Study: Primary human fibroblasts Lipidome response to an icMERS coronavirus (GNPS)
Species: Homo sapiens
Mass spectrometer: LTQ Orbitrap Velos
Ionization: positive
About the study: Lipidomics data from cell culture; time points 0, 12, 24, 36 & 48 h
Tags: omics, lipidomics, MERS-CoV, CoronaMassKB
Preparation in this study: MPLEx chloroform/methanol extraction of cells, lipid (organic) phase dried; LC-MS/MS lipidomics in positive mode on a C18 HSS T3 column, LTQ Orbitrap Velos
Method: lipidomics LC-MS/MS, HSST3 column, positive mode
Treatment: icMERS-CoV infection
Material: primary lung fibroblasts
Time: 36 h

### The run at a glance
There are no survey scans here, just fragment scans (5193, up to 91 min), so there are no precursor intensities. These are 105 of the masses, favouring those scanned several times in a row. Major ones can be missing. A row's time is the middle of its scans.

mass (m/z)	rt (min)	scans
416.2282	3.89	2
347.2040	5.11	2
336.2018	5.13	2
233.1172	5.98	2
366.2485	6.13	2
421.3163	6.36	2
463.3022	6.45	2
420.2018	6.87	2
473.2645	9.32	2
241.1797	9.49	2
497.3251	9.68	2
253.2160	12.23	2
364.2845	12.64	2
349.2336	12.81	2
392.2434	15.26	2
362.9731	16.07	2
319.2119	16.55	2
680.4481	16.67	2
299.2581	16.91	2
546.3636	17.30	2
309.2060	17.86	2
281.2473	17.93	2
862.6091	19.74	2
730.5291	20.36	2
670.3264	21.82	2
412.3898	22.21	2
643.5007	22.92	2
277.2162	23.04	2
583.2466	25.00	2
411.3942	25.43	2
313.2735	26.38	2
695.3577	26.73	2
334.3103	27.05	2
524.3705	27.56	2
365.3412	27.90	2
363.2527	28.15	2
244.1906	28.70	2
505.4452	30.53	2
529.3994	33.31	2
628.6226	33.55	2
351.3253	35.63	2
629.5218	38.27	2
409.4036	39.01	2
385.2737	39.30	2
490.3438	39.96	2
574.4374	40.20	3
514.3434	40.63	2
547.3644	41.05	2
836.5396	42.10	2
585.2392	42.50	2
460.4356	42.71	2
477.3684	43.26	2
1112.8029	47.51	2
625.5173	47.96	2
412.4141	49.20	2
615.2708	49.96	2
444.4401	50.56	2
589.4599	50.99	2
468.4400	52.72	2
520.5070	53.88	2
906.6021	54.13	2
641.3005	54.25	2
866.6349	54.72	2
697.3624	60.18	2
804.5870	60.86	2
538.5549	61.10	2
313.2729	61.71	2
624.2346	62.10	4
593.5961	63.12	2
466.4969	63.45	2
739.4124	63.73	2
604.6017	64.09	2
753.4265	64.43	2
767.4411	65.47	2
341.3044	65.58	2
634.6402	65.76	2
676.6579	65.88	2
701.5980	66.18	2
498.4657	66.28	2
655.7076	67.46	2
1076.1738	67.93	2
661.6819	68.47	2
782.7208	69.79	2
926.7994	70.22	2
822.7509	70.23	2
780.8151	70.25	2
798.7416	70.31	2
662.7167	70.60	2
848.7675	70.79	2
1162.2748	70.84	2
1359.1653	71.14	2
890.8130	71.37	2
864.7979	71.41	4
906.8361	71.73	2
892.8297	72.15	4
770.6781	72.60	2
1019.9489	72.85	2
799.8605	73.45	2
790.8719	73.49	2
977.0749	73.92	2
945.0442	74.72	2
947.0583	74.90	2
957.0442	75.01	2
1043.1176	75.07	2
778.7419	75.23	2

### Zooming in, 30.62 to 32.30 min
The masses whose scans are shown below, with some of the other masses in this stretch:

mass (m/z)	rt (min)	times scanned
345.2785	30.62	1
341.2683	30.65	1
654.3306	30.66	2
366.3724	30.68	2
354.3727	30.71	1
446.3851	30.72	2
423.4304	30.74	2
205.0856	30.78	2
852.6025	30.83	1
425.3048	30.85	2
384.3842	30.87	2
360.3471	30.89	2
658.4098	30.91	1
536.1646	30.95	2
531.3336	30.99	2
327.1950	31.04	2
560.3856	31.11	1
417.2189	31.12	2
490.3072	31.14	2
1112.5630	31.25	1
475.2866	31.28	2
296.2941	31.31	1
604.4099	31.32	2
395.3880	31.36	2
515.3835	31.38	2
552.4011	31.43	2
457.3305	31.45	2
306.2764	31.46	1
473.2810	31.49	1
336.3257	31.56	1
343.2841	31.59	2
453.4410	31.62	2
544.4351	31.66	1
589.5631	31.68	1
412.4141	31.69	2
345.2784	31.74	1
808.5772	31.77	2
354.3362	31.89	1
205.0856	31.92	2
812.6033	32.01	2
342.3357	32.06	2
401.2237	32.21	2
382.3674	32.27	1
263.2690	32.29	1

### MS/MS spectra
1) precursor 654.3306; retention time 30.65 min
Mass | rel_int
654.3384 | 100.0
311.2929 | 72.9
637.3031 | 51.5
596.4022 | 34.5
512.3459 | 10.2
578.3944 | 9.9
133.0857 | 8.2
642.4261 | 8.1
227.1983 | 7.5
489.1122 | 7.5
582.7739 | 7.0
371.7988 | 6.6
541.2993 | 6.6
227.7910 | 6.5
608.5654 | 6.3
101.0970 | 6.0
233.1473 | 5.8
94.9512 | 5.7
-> Precursor loses NH3 to 637.3031. By mass alone: 101.0970 C6H13O+. Formula: undetermined. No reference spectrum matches.

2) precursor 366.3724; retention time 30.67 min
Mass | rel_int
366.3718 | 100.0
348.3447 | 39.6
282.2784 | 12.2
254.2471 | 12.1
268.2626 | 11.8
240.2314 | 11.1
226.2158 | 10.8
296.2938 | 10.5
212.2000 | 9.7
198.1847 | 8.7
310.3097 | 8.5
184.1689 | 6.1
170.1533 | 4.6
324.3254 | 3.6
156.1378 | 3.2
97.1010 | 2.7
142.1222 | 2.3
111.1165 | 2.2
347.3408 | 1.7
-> The ion is C24H48NO+. Confidence 1.00. Likely class: Fatty Acyls.
Assigned peaks:
366.3718 precursor
324.3254 C21H42NO+
310.3097 C20H40NO+
296.2938 C19H38NO+
282.2784 C18H36NO+
268.2626 C17H34NO+
254.2471 C16H32NO+
240.2314 C15H30NO+
226.2158 C14H28NO+
212.2000 C13H26NO+
198.1847 C12H24NO+
184.1689 C11H22NO+
170.1533 C10H20NO+
156.1378 C9H18NO+
142.1222 C8H16NO+
111.1165 C8H15+
97.1010 C7H13+

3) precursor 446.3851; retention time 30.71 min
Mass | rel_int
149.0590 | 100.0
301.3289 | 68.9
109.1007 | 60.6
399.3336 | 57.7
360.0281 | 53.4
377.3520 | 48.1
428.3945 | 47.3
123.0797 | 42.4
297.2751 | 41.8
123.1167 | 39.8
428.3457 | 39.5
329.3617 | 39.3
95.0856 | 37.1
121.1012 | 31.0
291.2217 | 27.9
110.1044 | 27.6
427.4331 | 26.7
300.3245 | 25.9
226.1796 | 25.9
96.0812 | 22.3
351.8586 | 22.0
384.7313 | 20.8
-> By mass alone: 123.1167 C9H15+, 121.1012 C9H13+, 109.1007 C8H13+, 96.0812 C6H10N+, 95.0856 C7H11+. Formula: undetermined. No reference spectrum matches.

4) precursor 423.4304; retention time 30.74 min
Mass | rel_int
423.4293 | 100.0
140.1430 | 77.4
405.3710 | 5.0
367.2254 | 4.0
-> [M+H]+ of C27H54N2O; a weak lead is N-(2,2,6,6-tetramethylpiperidin-4-yl)octadecanamide, CCCCCCCCCCCCCCCCCC(=O)NC1CC(C)(C)NC(C)(C)C1 or something close to it. Confidence 0.51.
Assigned peaks:
423.4293 precursor
140.1430 C9H18N+
Candidates for C27H54N2O [M+H]+, with the chance of each:
N-(2,2,6,6-tetramethylpiperidin-4-yl)octadecanamide, CCCCCCCCCCCCCCCCCC(=O)NC1CC(C)(C)NC(C)(C)C1: 36%
other: 64%

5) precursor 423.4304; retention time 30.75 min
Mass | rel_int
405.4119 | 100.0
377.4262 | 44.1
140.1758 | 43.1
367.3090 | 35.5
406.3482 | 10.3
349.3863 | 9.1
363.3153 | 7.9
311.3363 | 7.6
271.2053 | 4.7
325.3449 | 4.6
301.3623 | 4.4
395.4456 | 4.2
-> The ion is C27H55N2O+. A better scan would help confirm this. Much of the strong signal is not assigned to this ion.

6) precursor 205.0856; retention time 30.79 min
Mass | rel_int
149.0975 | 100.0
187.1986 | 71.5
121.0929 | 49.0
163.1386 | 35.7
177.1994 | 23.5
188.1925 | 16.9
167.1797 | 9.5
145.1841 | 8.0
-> Ion formula probably C12H13O3+. Much of the strong signal is not assigned to this ion.

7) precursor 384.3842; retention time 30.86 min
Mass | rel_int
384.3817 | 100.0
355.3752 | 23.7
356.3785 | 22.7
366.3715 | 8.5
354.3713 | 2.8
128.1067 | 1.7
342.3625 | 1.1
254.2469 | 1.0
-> Ion formula probably C24H50NO2+.

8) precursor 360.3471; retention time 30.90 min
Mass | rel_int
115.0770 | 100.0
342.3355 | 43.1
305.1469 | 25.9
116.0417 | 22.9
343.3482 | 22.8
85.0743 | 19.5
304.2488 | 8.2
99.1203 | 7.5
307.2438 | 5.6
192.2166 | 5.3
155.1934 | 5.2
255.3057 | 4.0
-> Ion formula probably C21H46NO3+.

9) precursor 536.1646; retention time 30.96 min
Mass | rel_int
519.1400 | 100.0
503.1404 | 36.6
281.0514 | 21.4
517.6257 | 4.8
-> Likely siloxane background ion. A better scan would help confirm this. Confidence 0.93.

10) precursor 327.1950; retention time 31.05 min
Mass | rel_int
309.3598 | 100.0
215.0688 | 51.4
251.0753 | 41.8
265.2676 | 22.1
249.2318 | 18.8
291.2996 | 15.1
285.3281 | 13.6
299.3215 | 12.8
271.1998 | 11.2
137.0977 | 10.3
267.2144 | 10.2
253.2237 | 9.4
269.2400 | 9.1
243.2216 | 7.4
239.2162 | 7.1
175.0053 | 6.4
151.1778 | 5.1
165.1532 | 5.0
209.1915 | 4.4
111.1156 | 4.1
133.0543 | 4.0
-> Ion formula probably C21H27O3+.

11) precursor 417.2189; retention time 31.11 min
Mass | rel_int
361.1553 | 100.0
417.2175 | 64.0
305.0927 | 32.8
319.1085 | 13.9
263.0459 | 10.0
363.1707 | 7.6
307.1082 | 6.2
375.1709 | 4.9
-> Precursor loses C4H8 to 361.1553. Formula candidates: C24H34O4P+, score 0.17. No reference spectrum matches.

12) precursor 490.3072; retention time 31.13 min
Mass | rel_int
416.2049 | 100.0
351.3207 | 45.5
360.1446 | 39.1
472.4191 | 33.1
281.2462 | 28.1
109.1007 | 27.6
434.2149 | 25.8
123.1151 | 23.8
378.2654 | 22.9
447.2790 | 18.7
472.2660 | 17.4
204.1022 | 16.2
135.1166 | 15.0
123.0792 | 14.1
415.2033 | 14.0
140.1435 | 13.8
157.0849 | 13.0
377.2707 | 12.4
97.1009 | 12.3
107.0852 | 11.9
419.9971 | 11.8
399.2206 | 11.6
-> By mass alone: 140.1435 C9H18N+, 135.1166 C10H15+, 109.1007 C8H13+, 107.0852 C8H11+, 97.1009 C7H13+. Formula: undetermined. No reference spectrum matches.

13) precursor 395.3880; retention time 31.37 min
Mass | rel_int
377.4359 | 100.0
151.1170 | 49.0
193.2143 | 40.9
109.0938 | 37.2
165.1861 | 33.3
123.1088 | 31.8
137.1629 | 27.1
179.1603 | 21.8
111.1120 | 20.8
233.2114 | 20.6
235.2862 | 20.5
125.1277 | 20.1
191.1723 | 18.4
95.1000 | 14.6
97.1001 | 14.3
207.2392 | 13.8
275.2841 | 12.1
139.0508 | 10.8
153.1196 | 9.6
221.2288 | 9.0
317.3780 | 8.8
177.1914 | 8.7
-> The ion is C26H51O2+. A better scan would help confirm this. Much of the strong signal is not assigned to this ion.

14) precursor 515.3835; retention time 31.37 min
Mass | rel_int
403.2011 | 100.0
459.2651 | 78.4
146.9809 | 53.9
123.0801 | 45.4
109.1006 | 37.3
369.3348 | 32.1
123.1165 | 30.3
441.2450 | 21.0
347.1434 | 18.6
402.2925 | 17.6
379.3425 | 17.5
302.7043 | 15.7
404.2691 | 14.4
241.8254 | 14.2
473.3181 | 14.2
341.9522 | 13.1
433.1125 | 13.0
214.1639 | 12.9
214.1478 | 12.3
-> By mass alone: 123.1165 C9H15+, 109.1006 C8H13+. Formula: undetermined. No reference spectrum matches.

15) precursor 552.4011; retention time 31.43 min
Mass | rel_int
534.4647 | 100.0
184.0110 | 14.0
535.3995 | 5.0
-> Ion formula probably C28H59NO7P+. Much of the strong signal is not assigned to this ion.

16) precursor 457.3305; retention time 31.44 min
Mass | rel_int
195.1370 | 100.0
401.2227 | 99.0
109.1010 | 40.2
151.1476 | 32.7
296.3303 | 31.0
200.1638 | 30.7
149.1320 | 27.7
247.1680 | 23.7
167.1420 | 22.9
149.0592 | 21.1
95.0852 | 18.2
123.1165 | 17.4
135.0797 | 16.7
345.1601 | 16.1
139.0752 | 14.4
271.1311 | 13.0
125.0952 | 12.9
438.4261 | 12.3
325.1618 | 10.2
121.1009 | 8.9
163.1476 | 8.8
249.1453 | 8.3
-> By mass alone: 163.1476 C12H19+, 151.1476 C11H19+, 149.1320 C11H17+, 123.1165 C9H15+, 121.1009 C9H13+, 109.1010 C8H13+, 95.0852 C7H11+. Formula: undetermined. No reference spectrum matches.

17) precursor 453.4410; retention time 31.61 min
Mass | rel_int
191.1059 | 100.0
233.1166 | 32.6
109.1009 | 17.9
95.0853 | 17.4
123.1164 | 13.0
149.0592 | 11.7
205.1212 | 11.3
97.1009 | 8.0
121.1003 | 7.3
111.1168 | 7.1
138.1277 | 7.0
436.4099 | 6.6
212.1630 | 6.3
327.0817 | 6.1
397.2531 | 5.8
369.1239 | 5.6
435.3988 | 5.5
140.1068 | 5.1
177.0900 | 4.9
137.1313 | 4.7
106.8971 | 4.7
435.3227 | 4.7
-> By mass alone: 138.1277 C9H16N+, 123.1164 C9H15+, 111.1168 C8H15+, 109.1009 C8H13+, 97.1009 C7H13+, 95.0853 C7H11+. Formula: undetermined. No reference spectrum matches.

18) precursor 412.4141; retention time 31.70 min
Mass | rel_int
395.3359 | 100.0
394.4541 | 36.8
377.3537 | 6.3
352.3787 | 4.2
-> Ion formula probably C26H54NO2+. A better scan would help confirm this. Much of the strong signal is not assigned to this ion.

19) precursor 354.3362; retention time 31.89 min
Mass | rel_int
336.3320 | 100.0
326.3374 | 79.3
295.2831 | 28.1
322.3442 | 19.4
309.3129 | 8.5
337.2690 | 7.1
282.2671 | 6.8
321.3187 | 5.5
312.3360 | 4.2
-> Ion formula probably C22H44NO2+.

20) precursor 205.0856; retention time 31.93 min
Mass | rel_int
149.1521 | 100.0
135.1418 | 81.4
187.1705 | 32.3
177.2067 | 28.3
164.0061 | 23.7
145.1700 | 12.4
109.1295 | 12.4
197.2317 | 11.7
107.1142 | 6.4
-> The ion is C12H13O3+. A better scan would help confirm this. Much of the strong signal is not assigned to this ion.

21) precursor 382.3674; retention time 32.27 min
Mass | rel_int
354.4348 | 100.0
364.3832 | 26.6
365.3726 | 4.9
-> Ion formula probably C24H48NO2+. Much of the strong signal is not assigned to this ion.

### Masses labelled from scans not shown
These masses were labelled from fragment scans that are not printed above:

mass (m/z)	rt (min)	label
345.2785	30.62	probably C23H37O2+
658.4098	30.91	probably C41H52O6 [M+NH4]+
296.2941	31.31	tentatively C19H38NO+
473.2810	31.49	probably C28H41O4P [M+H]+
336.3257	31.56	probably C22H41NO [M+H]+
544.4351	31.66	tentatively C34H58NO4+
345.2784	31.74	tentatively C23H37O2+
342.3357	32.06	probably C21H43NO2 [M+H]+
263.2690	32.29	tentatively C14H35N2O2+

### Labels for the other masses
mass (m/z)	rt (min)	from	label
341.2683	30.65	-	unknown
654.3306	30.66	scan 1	unknown
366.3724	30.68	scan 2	C24H48NO+
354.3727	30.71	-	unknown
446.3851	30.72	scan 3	unknown
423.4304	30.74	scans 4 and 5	tentatively N-(2,2,6,6-tetramethylpiperidin-4-yl)octadecanamide or an isomer, C27H54N2O [M+H]+, usually a lab contaminant
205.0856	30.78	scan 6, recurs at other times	tentatively C12H13O3+ (the spectrum may be mixed) (perhaps background, or a peak's tail)
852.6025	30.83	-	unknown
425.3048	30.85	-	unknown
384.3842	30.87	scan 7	tentatively C24H50NO2+
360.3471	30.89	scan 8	tentatively C21H46NO3+
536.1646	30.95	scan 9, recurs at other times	probably a siloxane background ion (perhaps background, or a peak's tail)
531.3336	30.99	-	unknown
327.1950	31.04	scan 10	tentatively C21H27O3+
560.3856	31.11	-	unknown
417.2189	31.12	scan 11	unknown
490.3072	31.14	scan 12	unknown
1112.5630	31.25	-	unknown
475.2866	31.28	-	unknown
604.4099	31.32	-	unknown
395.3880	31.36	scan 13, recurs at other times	probably C26H51O2+ (the spectrum may be mixed) (perhaps background, or a peak's tail)
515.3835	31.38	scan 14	unknown
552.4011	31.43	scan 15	tentatively C28H59NO7P+ (the spectrum may be mixed)
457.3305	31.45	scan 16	unknown
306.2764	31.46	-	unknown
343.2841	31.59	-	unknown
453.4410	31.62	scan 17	unknown
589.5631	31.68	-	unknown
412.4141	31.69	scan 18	tentatively C26H54NO2+ (the spectrum may be mixed)
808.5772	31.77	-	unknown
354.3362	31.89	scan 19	tentatively C22H44NO2+
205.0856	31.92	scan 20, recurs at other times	probably C12H13O3+ (the spectrum may be mixed) (perhaps background, or a peak's tail)
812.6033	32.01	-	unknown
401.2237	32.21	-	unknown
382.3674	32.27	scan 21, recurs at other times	tentatively C24H48NO2+ (the spectrum may be mixed) (perhaps background, or a peak's tail)